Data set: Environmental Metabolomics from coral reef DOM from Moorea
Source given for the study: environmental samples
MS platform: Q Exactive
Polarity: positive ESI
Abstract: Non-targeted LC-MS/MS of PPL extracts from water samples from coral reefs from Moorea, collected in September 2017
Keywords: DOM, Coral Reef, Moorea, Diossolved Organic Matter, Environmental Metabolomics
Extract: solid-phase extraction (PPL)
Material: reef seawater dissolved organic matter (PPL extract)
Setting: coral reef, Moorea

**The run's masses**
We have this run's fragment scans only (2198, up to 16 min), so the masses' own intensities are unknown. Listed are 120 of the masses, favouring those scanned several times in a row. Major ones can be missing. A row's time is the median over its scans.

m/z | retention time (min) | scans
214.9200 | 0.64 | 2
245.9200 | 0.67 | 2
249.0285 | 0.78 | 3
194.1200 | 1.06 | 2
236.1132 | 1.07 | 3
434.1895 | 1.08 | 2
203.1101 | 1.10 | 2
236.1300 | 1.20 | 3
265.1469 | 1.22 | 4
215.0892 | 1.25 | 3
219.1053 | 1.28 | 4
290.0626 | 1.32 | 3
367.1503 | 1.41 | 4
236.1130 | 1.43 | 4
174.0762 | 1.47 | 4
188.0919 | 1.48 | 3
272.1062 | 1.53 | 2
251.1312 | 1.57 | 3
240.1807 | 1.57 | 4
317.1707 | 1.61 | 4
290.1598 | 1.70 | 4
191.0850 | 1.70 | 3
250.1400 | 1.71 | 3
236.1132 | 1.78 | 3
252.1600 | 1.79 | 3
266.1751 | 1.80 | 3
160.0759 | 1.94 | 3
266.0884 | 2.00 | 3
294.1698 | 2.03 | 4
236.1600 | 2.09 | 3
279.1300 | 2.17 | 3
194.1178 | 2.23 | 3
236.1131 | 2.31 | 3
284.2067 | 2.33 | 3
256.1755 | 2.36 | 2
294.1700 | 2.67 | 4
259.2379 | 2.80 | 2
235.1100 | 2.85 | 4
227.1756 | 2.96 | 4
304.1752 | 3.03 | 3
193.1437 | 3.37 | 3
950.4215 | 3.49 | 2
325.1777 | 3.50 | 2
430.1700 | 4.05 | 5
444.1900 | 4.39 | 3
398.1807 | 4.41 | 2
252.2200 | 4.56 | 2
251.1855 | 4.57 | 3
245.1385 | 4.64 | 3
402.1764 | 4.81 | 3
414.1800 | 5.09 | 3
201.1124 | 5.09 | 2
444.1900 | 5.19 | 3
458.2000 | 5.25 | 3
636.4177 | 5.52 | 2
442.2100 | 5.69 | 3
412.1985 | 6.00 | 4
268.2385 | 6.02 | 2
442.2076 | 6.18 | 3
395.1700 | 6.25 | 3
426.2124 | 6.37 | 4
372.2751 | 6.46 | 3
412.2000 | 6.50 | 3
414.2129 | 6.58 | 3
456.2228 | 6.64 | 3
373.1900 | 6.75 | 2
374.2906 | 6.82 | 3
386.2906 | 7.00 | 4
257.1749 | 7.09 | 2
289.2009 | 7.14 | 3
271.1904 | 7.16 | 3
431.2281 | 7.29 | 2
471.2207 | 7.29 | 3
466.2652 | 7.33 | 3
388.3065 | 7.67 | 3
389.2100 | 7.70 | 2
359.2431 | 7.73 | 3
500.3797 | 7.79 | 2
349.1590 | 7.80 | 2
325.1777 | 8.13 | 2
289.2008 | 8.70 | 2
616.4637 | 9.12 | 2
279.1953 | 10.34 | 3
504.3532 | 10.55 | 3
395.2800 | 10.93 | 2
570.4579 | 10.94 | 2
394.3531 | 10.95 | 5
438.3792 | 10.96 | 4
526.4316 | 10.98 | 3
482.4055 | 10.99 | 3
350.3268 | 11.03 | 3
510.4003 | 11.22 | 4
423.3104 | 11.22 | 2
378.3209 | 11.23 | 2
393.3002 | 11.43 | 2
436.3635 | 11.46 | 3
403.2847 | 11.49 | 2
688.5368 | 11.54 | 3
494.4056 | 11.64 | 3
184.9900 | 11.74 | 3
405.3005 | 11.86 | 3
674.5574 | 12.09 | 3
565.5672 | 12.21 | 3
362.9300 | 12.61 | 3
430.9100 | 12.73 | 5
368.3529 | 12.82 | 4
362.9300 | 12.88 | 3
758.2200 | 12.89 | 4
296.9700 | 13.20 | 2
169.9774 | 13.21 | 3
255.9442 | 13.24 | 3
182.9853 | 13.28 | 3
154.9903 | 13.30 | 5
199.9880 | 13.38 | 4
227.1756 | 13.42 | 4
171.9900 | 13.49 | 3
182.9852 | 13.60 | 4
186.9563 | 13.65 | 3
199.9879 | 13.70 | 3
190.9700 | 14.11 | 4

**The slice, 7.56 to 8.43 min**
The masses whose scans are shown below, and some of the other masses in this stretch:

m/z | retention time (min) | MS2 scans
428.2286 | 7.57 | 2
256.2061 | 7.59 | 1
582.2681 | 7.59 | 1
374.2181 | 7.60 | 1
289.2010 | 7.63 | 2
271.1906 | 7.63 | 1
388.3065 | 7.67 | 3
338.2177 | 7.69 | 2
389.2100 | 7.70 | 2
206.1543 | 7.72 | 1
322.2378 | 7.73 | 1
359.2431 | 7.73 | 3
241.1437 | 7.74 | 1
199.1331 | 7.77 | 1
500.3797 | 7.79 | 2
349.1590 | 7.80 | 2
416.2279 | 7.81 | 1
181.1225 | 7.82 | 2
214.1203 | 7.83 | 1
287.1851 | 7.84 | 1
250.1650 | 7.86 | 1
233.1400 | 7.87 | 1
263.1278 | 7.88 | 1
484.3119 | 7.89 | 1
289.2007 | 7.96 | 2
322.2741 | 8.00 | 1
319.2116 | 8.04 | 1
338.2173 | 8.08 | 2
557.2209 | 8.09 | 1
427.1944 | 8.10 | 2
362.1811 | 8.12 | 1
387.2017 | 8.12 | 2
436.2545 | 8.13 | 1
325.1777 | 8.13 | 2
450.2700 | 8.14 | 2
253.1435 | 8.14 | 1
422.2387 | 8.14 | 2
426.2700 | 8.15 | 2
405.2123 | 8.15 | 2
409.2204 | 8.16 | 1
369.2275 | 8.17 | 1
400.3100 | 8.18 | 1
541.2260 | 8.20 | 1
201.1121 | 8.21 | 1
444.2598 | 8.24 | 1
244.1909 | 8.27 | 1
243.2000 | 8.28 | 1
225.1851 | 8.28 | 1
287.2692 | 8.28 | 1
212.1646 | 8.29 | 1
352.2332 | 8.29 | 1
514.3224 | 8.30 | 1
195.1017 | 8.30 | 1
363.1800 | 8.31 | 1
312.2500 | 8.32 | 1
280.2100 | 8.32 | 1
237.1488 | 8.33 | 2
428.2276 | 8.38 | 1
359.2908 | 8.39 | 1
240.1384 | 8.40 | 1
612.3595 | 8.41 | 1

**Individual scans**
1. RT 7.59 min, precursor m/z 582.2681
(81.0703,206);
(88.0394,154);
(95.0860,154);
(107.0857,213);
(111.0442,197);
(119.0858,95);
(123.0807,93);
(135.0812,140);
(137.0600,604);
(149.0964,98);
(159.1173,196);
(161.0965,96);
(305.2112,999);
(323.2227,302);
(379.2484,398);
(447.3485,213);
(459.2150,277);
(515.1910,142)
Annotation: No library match. Candidate ion formulas, none certain: C25H45NO12P+ 0.37; C30H41NNaO9+ 0.19. By mass alone: 159.1173 C12H15+, 137.0600 C8H9O2+, 111.0442 C6H7O2+, 107.0857 C8H11+, 81.0703 C6H9+.

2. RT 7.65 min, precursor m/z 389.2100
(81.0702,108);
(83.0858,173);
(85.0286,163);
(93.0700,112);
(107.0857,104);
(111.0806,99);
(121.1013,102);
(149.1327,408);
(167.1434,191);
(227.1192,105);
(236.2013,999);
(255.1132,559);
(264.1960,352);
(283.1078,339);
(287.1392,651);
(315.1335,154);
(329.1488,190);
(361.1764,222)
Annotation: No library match. No confident formula. By mass alone: 167.1434 C11H19O+, 149.1327 C11H17+, 93.0700 C7H9+, 85.0286 C4H5O2+, 83.0858 C6H11+.

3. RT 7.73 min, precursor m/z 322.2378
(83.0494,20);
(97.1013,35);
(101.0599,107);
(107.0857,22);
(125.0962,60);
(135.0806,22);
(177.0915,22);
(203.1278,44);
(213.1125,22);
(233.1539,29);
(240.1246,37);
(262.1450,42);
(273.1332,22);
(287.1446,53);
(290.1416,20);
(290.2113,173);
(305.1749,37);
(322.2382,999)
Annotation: Ion C19H32NO3+, likely [M+H]+ of C19H31NO3; structure open.

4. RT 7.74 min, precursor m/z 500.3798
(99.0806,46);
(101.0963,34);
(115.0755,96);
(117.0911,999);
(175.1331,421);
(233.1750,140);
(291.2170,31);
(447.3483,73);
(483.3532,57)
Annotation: [M+NH4]+ of C24H50O9, probably PPG (8), CC(O)COC(C)COC(C)COC(C)COC(C)COC(C)COC(C)COC(C)CO.
Ranked candidates for C24H50O9 [M+NH4]+: PPG (8), CC(O)COC(C)COC(C)COC(C)COC(C)COC(C)COC(C)COC(C)CO 76% | OCCCOCCCOCCCOCCCOCCCOCCCOCCCOCCCO 5% | CC(O)COC(C)COC(C)COC(C)COCC(C)OCC(C)OCC(C)OCC(C)O 4% | none of these 15%

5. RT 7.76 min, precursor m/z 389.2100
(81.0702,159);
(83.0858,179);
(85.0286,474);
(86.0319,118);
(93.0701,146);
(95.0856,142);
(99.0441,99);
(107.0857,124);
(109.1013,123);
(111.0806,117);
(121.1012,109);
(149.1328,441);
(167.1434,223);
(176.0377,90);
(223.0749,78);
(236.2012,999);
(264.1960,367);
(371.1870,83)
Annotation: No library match. Candidate ion formulas, none certain: C18H33N2O5S+ 0.10. By mass alone: 167.1434 C11H19O+, 149.1328 C11H17+, 85.0286 C4H5O2+, 83.0858 C6H11+, 81.0702 C6H9+.

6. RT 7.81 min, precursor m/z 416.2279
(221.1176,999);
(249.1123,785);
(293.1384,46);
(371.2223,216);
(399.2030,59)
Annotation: Best ion formula, uncertain: C20H34NO8+. Another ion of the same compound would help confirm this. Much of the strong signal is not assigned to this ion.

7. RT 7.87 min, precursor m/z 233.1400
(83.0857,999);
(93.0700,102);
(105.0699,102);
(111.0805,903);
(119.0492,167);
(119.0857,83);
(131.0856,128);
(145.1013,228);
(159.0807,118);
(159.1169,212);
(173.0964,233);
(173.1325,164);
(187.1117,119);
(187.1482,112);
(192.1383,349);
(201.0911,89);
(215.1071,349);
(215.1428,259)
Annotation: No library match. No confident formula. By mass alone: 173.1325 C13H17+, 159.1169 C12H15+, 111.0805 C7H11O+, 83.0857 C6H11+.

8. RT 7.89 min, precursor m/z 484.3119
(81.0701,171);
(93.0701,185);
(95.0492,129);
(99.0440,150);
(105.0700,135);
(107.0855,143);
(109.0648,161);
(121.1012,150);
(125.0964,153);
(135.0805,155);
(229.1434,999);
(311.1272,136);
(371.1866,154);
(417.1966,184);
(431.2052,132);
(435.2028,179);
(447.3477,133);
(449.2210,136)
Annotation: Ion C22H46NO10+, likely [M+NH4]+ of C22H42O10; structure open. A better scan would help confirm this.

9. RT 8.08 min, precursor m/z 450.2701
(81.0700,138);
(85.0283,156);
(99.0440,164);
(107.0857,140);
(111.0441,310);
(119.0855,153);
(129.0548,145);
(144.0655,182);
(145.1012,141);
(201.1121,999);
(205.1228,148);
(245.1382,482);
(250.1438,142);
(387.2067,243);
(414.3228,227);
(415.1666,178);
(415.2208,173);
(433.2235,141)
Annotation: Best ion formula, uncertain: C21H40NO9+.

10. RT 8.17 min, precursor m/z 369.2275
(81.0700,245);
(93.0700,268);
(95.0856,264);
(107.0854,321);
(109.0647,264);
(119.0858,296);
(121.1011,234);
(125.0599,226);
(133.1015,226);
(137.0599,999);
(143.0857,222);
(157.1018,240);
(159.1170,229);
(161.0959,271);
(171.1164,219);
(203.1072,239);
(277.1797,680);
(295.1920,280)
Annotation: Best ion formula, uncertain: C20H33O6+.

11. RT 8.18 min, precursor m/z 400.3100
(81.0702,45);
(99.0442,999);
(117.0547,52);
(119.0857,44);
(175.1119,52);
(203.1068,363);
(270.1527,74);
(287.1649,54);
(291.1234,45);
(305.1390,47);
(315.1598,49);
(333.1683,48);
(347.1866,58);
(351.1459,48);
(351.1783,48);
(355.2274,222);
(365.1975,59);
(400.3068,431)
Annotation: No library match. No confident formula. By mass alone: 117.0547 C5H9O3+, 99.0442 C5H7O2+.

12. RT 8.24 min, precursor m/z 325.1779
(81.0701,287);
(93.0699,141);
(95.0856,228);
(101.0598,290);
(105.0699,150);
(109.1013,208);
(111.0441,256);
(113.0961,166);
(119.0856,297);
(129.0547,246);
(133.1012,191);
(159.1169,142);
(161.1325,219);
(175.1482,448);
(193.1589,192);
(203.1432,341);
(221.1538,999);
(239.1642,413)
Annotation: Best ion formula, uncertain: C14H30O6P+. Another ion of the same compound would help confirm this.

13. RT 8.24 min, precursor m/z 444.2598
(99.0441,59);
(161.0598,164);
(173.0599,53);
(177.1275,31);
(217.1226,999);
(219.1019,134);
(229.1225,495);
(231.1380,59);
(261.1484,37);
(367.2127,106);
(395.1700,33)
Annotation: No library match. Candidate ion formulas, none certain: C22H38NO8+ 0.71. If right, neutral C22H34O8, [M+NH4]+. By mass alone: 99.0441 C5H7O2+.

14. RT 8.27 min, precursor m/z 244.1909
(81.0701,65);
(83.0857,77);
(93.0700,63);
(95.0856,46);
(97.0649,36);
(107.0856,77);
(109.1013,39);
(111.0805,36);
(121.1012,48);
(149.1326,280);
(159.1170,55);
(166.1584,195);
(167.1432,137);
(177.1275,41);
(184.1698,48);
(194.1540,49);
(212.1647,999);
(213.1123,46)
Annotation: Ion C13H26NO3+, likely [M+H]+ of C13H25NO3; structure open.

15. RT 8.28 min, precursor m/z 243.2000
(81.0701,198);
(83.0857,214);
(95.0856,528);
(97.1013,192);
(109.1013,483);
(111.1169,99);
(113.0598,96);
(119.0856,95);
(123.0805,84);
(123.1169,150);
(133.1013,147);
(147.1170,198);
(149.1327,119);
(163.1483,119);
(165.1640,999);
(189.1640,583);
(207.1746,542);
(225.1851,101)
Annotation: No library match. No confident formula.

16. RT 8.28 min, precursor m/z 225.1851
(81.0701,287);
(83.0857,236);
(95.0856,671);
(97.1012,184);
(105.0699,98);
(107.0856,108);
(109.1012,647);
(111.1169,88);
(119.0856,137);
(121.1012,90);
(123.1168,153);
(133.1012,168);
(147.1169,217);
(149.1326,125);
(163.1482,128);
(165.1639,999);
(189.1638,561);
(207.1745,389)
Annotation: Composition C14H25O2+; not identified further.

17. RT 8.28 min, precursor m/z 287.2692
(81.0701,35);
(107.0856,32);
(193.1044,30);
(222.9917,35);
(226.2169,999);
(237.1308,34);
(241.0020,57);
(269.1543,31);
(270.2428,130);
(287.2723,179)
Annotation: Ion C16H35N2O2+, likely [M+H]+ of C16H34N2O2; structure open.
Ranked candidates for C16H34N2O2 [M+H]+: N-[2-(2-hydroxyethylamino)ethyl]dodecanamide, CCCCCCCCCCCC(=O)NCCNCCO 46% | none of these 54%

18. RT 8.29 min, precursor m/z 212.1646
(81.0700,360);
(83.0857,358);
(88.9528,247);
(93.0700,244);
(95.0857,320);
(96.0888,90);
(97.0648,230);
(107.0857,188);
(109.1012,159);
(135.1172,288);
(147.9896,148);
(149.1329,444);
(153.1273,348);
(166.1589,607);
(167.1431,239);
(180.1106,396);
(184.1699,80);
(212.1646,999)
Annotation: Composition C12H22NO2+; not identified further.

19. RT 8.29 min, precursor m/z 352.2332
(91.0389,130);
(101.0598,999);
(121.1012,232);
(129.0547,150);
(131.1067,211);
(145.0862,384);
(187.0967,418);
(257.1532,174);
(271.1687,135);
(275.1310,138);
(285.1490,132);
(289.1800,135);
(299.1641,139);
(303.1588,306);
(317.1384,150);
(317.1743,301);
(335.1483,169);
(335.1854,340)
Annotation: Ion C16H34NO7+, likely [M+NH4]+ of C16H30O7; structure open.

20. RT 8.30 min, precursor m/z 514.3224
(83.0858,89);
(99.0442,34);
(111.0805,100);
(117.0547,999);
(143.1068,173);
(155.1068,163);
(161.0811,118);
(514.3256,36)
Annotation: Ion C23H48NO11+, likely [M+NH4]+ of C23H44O11; structure open.

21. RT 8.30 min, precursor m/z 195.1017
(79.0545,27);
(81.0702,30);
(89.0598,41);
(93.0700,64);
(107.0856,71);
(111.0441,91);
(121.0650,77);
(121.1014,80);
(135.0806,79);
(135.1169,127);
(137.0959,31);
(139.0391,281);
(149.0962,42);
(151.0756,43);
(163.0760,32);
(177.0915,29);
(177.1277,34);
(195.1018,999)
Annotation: Composition C11H15O3+; not identified further.

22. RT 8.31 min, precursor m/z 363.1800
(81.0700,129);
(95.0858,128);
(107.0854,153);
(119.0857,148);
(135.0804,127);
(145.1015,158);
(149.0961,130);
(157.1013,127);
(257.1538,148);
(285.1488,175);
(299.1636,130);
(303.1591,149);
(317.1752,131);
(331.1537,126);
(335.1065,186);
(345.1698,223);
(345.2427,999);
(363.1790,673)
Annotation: Ion C20H27O6+, likely [M+H]+ of C20H26O6; structure open.

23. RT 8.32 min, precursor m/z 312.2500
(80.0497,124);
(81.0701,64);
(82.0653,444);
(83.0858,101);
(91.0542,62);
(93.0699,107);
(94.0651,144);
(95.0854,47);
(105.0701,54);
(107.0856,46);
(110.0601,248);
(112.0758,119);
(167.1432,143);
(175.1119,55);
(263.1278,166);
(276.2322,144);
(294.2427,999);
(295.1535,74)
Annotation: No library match. No confident formula. By mass alone: 112.0758 C6H10NO+, 110.0601 C6H8NO+, 94.0651 C6H8N+, 82.0653 C5H8N+, 80.0497 C5H6N+.

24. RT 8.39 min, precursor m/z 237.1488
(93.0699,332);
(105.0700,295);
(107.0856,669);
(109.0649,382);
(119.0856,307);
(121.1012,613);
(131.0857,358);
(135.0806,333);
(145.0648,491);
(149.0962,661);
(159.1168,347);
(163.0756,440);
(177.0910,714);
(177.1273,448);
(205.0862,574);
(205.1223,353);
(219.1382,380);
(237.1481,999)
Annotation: Composition C14H21O3+; not identified further.

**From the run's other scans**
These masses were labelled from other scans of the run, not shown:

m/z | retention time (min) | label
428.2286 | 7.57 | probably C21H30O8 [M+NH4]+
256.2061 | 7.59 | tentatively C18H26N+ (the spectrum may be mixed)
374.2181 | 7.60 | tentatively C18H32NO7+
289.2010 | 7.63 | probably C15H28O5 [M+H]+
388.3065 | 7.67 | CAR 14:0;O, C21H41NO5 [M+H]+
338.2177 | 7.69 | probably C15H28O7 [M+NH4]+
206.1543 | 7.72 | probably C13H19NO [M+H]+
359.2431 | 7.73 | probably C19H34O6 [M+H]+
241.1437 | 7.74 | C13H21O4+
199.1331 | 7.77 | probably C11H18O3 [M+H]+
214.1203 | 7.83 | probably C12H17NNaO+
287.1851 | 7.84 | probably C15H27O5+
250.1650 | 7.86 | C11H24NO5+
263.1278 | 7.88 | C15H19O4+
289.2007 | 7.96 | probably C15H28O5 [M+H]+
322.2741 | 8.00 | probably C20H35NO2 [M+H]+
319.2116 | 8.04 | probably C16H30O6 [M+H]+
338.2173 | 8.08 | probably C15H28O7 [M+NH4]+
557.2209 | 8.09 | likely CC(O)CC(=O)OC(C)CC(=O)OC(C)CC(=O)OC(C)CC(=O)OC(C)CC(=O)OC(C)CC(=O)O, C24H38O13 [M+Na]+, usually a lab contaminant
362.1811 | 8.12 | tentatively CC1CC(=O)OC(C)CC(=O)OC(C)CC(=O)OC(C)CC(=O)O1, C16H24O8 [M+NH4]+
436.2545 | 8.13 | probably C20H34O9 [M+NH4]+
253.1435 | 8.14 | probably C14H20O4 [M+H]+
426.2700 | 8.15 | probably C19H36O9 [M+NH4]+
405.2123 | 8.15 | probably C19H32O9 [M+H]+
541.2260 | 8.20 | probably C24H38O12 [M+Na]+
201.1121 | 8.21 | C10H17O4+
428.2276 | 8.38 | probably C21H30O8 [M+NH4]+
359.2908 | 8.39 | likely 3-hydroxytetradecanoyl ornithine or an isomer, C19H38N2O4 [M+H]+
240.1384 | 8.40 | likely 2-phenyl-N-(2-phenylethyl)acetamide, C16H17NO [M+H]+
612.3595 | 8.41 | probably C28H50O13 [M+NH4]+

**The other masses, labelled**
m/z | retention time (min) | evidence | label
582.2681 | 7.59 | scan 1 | not assigned
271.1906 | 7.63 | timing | probably [M+H-H2O]+ of the molecule that gives 289.2010 (C15H28O5)
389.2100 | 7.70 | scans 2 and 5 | not assigned
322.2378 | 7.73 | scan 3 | probably C19H31NO3 [M+H]+
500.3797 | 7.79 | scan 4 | likely PPG (8), C24H50O9 [M+NH4]+, usually a lab contaminant
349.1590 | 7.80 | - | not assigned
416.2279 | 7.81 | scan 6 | tentatively C20H34NO8+ (the spectrum may be mixed)
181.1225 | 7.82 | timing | probably [M+H-H2O]+ of the molecule that gives 199.1331 (C11H18O3)
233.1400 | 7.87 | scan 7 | not assigned
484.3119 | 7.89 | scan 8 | probably C22H42O10 [M+NH4]+
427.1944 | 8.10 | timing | probably [M+Na]+ of the molecule that gives 405.2123 (C19H32O9)
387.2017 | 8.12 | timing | probably [M+H-H2O]+ of the molecule that gives 405.2123 (C19H32O9)
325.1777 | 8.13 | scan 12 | tentatively C14H30O6P+
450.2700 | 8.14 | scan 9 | tentatively C21H40NO9+
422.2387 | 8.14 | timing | probably [M+NH4]+ of the molecule that gives 405.2123 (C19H32O9)
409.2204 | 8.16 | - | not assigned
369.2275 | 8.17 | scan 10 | tentatively C20H33O6+
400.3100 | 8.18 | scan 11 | not assigned
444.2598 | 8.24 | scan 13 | not assigned
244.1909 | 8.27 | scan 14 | probably C13H25NO3 [M+H]+
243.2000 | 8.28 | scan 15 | not assigned
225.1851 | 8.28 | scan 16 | C14H25O2+
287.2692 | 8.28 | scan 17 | probably C16H34N2O2 [M+H]+
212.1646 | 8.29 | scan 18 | C12H22NO2+
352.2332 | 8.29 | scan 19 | probably C16H30O7 [M+NH4]+
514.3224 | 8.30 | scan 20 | probably C23H44O11 [M+NH4]+
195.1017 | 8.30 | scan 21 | C11H15O3+
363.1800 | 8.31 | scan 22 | probably C20H26O6 [M+H]+
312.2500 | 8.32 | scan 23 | not assigned
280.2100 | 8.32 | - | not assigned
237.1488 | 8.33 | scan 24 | C14H21O3+

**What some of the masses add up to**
- At 7.63 min, 2 masses probably come from one molecule, C15H28O5: 289.2010 [M+H]+ and 271.1906 [M+H-H2O]+.
- At 7.77 min, 2 masses probably come from one molecule, C11H18O3: 199.1331 [M+H]+ and 181.1225 [M+H-H2O]+.
- At 8.15 min, 4 masses probably come from one molecule, C19H32O9: 405.2123 [M+H]+, 427.1944 [M+Na]+, 422.2387 [M+NH4]+ and 387.2017 [M+H-H2O]+.